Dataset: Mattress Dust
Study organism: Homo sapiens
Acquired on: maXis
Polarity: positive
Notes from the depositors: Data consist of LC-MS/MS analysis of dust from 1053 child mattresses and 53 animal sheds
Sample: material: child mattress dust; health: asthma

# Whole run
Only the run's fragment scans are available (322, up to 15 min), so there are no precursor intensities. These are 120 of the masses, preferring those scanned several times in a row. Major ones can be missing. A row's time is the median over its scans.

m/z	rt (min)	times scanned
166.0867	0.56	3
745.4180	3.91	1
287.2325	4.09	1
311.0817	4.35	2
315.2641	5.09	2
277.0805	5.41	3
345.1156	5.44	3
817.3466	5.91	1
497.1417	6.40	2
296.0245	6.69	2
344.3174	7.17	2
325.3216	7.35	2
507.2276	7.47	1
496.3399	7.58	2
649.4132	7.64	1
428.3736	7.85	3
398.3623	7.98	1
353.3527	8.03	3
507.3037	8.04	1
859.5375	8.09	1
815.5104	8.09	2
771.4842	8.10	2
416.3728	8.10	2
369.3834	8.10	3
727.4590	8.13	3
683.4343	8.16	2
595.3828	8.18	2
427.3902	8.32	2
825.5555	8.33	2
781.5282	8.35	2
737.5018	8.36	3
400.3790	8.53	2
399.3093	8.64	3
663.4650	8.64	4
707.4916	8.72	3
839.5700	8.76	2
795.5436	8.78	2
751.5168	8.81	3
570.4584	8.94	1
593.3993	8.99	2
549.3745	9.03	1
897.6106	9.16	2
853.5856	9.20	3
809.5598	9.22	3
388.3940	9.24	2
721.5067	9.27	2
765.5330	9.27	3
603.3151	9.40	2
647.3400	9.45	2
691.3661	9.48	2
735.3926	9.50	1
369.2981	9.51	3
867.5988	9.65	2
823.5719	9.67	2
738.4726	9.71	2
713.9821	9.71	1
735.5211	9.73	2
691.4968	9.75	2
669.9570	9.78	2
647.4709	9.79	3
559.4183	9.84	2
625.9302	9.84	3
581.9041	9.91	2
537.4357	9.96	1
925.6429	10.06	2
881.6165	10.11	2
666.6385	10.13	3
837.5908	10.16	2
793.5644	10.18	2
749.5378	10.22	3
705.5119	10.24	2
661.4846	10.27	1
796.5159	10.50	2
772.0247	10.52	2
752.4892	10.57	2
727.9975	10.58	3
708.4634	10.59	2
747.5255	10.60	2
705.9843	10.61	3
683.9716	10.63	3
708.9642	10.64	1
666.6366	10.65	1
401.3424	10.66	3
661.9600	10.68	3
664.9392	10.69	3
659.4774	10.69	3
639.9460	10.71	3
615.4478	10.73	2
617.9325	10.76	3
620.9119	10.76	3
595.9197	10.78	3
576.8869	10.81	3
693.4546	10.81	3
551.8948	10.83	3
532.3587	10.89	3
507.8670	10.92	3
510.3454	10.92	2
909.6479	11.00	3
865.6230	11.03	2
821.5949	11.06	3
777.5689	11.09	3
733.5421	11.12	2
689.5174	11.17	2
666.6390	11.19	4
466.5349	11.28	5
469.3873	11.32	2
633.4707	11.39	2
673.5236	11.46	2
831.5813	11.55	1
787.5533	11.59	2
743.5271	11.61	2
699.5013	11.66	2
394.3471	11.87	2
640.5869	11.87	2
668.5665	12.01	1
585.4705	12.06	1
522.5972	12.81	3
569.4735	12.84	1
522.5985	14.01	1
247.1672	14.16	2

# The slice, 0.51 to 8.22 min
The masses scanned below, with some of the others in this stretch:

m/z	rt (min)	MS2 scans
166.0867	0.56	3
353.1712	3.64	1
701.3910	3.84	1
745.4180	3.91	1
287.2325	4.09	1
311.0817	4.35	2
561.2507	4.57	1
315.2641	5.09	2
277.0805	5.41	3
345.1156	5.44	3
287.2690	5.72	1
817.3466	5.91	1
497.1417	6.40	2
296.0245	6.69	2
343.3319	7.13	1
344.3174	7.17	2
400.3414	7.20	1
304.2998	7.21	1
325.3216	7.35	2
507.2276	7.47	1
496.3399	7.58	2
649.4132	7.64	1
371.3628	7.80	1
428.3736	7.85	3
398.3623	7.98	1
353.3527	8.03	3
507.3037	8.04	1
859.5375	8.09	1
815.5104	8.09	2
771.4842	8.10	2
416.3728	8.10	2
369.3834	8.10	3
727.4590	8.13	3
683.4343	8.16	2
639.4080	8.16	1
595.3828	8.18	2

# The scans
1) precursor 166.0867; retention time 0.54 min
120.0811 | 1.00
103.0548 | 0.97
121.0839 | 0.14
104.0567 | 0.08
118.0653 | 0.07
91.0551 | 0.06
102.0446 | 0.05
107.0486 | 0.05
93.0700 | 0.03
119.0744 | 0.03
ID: [M+H]+, C9H11NO2, NC(Cc1ccccc1)C(=O)O, Phenylalanine [level 2]. Compound class: Carboxylic acids and derivatives.
Fragment ions:
  m/z 91.0551 C7H7+ benzyl/tropylium
  m/z 93.0700 C7H9+ (loss of C2H3NO2)
  m/z 103.0548 C8H7+ (loss of CH5NO2)
  m/z 107.0486 C7H7O+ (loss of C2H5NO)
  m/z 118.0653 C8H8N+ (loss of CH4O2)
  m/z 120.0811 C8H10N+ phenylalanine immonium

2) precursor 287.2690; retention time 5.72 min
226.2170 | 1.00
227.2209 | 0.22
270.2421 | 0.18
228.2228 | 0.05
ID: Ion C16H35N2O2+, likely [M+H]+ of C16H34N2O2; structure open. Confidence 0.99.
Fragment ions:
  m/z 226.2170 C14H28NO+ (loss of C2H7NO)
  m/z 270.2421 C16H32NO2+ (loss of NH3)
Chance of each structure for C16H34N2O2 [M+H]+:
  N-[2-(2-hydroxyethylamino)ethyl]dodecanamide, CCCCCCCCCCCC(=O)NCCNCCO, p=0.47
  N-(2-aminoethyl)-N-(2-hydroxyethyl)dodecanamide, CCCCCCCCCCCC(=O)N(CCN)CCO, p=0.05
  something else, p=0.48

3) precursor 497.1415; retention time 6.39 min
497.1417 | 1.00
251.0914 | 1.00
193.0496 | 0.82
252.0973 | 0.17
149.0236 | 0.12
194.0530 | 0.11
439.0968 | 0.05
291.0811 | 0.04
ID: Best ion formula, uncertain: C24H26NaO10+. Confidence 0.53.
Fragment ions:
  m/z 149.0236 C8H5O3+
  m/z 193.0496 C10H9O4+
  m/z 439.0968 C21H20NaO9+ (loss of C3H6O)
  m/z 497.1417 C24H26NaO10+ precursor
Chance of each structure for C24H26O10 [M+Na]+:
  CC(O)COC(=O)c1ccc(C(=O)OCCOC(=O)c2ccc(C(=O)OCC(C)O)cc2)cc1, p=0.10
  O=C(OCCCO)c1ccc(C(=O)OCCOC(=O)c2ccc(C(=O)OCCCO)cc2)cc1 (in silico), p=0.04
  O=C(OCCCO)c1ccccc1C(=O)OCCOC(=O)c1ccccc1C(=O)OCCCO (in silico), p=0.03
  something else, p=0.83

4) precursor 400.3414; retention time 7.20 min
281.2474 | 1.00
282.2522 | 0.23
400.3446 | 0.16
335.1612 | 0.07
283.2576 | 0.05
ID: Ion C23H46NO4+, likely [M]+ of C23H46NO4; structure open. Confidence 0.96.
Fragment ions:
  m/z 281.2474 C18H33O2+ (loss of C5H13NO2)
  m/z 400.3446 C23H46NO4+ precursor
Chance of each structure for C23H46NO4 [M]+:
  CCCCCCC=CCCCCCCCC(=O)OCC[N+](C)(CCO)CCO, p=0.25
  2-[(3S)-3-acetyloxyhexadecanoyl]oxyethyl-trimethylazanium, CCCCCCCCCCCCCC(CC(=O)OCC[N+](C)(C)C)OC(C)=O, p=0.09
  something else, p=0.66

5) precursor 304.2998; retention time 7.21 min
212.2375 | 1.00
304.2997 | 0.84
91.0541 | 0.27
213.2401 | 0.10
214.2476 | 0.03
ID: Benzododecinium, CCCCCCCCCCCC[N+](C)(C)Cc1ccccc1 or a close isomer (C21H38N, [M]+). Confidence 0.97. Likely class: Benzene and substituted derivatives.
Fragment ions:
  m/z 91.0541 C7H7+
  m/z 212.2375 C14H30N+ (loss of C7H8)
  m/z 304.2997 C21H38N+ precursor

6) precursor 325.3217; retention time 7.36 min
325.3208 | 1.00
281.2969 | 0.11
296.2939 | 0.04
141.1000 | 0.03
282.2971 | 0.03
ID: Composition C20H41N2O+; not identified further. Confidence 0.99.
Fragment ions:
  m/z 281.2969 C18H37N2+ (loss of C2H4O)
  m/z 296.2939 C19H38NO+ (loss of CH3N)
  m/z 325.3208 C20H41N2O+ precursor
Chance of each structure for C20H40N2O [M+H]+:
  2-(2-pentadecyl-4,5-dihydroimidazol-1-yl)ethanol, CCCCCCCCCCCCCCCC1=NCCN1CCO, p=0.13
  something else, p=0.87

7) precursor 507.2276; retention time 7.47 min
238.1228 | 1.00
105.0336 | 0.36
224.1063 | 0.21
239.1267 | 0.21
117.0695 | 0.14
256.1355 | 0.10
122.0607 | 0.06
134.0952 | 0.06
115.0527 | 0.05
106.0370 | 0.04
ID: Level 2: Asperphenamate | C32H30N2O4 | [M+H]+ | O=C(NC(COC(=O)C(Cc1ccccc1)NC(=O)c1ccccc1)Cc1ccccc1)c1ccccc1. Class: Carboxylic acids and derivatives.
Fragment ions:
  m/z 105.0336 C7H5O+ benzoyl
  m/z 117.0695 C9H9+
  m/z 122.0607 C7H8NO+
  m/z 134.0952 C9H12N+
  m/z 224.1063 C15H14NO+
  m/z 238.1228 C16H16NO+
  m/z 256.1355 C16H18NO2+

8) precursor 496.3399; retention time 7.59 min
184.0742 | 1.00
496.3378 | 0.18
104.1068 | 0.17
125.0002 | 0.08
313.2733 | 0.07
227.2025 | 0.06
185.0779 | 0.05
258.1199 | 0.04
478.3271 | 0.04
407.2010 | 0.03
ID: Fragments are those of a lysophosphatidylcholine. Mass fits LPC 16:0, C24H50NO7P, as [M+H]+. The spectrum gives chain length, not branching or attachment site.
Fragment ions:
  m/z 104.1068 C5H14NO+
  m/z 125.0002 C2H6O4P+
  m/z 227.2025 C14H27O2+
  m/z 313.2733 C19H37O3+ (loss of C5H14NO4P)
  m/z 496.3378 C24H51NO7P+ precursor

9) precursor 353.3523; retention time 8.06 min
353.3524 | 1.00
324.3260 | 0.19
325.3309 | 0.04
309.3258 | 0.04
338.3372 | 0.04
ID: Ion C22H45N2O+, likely [M+H]+ of C22H44N2O; structure open. Confidence 0.78.
Fragment ions:
  m/z 309.3258 C20H41N2+ (loss of C2H4O)
  m/z 324.3260 C21H42NO+ (loss of CH3N)
  m/z 353.3524 C22H45N2O+ precursor
Chance of each structure:
  2-(2-heptadecyl-4,5-dihydroimidazol-1-yl)ethanol, CCCCCCCCCCCCCCCCCC1=NCCN1CCO as [M+H]+, p=0.43
  CCCCCCCCCCCCCCCC1=NCC[N+]1(CC)CCO as [M]+, p=0.04
  something else, p=0.53

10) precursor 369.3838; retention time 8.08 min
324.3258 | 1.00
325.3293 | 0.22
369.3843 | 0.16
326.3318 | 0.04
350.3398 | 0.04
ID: Likely Stearamidopropyl dimethylamine, CCCCCCCCCCCCCCCCCC(=O)NCCCN(C)C or a close isomer (C23H48N2O, [M+H]+). Confidence 0.80. Likely class: Fatty Acyls.
Fragment ions:
  m/z 324.3258 C21H42NO+ (loss of C2H7N)
  m/z 369.3843 C23H49N2O+ precursor

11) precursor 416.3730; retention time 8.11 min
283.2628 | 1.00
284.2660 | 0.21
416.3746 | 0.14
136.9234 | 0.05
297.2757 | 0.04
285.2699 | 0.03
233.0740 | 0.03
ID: Best ion formula, uncertain: C24H50NO4+. Confidence 0.71.
Fragment ions:
  m/z 283.2628 C18H35O2+ (loss of C6H15NO2)
  m/z 297.2757 C19H37O2+ (loss of C5H13NO2)
  m/z 416.3746 C24H50NO4+ precursor

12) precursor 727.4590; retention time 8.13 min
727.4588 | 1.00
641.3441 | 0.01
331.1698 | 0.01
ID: Tentatively CCCCCCCCCc1ccc(OCCOCCOCCOCCOCCOCCOCCOCCOCCOCCOCCO)cc1 or a related isomer (C37H68O12, [M+Na]+). Another ion of the same compound would help confirm this. Confidence 0.50.
Fragment ions:
  m/z 641.3441 C31H54NaO12+ (loss of C6H14)
  m/z 727.4588 C37H68NaO12+ precursor

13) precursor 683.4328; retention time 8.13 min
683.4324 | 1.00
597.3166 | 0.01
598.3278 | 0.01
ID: Best ion formula, uncertain: C37H63O11+. This scan alone may not settle the call.

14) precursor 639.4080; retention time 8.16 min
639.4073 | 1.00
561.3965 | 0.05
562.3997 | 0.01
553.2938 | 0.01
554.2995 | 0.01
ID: Best ion formula, uncertain: C33H60NaO10+. This scan alone may not settle the call.

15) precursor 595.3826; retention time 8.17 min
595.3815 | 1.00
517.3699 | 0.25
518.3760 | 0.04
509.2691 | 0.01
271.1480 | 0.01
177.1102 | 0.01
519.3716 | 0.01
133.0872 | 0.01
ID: Best ion formula, uncertain: C33H55O9+. This scan alone may not settle the call.

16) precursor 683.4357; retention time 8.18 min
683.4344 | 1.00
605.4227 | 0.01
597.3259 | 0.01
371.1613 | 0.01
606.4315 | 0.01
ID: Best ion formula, uncertain: C37H63O11+. This scan alone may not settle the call.

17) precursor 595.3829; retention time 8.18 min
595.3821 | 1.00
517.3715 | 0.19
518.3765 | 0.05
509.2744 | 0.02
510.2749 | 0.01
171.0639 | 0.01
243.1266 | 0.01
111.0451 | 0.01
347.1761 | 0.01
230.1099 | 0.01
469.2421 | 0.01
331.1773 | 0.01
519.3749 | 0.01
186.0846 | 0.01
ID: Best ion formula, uncertain: C33H55O9+. This scan alone may not settle the call.

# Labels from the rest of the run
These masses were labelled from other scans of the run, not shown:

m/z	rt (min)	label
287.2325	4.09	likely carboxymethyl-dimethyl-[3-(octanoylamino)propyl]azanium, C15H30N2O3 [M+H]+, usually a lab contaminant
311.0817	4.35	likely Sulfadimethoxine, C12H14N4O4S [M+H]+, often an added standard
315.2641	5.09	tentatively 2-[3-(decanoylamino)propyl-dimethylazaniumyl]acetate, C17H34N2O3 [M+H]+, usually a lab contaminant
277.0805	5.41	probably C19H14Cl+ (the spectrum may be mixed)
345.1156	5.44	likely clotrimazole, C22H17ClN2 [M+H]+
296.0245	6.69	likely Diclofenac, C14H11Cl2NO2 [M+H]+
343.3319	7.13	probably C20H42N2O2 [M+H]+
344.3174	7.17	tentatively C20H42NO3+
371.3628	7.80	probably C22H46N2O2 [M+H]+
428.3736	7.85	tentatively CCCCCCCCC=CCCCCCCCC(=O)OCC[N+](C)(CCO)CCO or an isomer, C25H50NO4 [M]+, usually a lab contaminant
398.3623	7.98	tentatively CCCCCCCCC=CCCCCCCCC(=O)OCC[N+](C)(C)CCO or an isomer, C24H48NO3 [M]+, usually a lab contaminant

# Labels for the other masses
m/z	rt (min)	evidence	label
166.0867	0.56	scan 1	putatively Phenylalanine, C9H11NO2 [M+H]+
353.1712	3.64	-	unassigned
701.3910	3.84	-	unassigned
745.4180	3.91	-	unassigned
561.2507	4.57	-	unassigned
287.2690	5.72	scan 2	probably C16H34N2O2 [M+H]+
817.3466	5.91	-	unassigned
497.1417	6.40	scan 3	tentatively C24H26NaO10+
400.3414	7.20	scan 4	probably C23H46NO4 [M]+
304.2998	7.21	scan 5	Benzododecinium or an isomer, C21H38N [M]+, usually a lab contaminant
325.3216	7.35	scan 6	C20H41N2O+
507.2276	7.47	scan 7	putatively Asperphenamate, C32H30N2O4 [M+H]+
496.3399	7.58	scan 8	LPC 16:0, C24H50NO7P [M+H]+
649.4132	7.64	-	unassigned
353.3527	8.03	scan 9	probably C22H44N2O [M+H]+
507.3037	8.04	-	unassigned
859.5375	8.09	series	likely an ethoxylated polymer, one of a series 44.026 Da apart in neutral mass
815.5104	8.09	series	likely an ethoxylated polymer, one of a series 44.026 Da apart in neutral mass
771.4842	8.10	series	likely an ethoxylated polymer, one of a series 44.026 Da apart in neutral mass
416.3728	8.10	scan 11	tentatively C24H50NO4+
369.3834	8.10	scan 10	likely Stearamidopropyl dimethylamine or an isomer, C23H48N2O [M+H]+, usually a lab contaminant
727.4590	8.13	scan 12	tentatively CCCCCCCCCc1ccc(OCCOCCOCCOCCOCCOCCOCCOCCOCCOCCOCCO)cc1 or an isomer, C37H68O12 [M+Na]+, usually a lab contaminant
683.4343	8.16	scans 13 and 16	tentatively C37H63O11+, in a PEG-type series, so probably a contaminant
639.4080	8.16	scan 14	tentatively C33H60NaO10+, in a PEG-type series, so probably a contaminant
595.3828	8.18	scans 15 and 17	tentatively C33H55O9+, in a PEG-type series, so probably a contaminant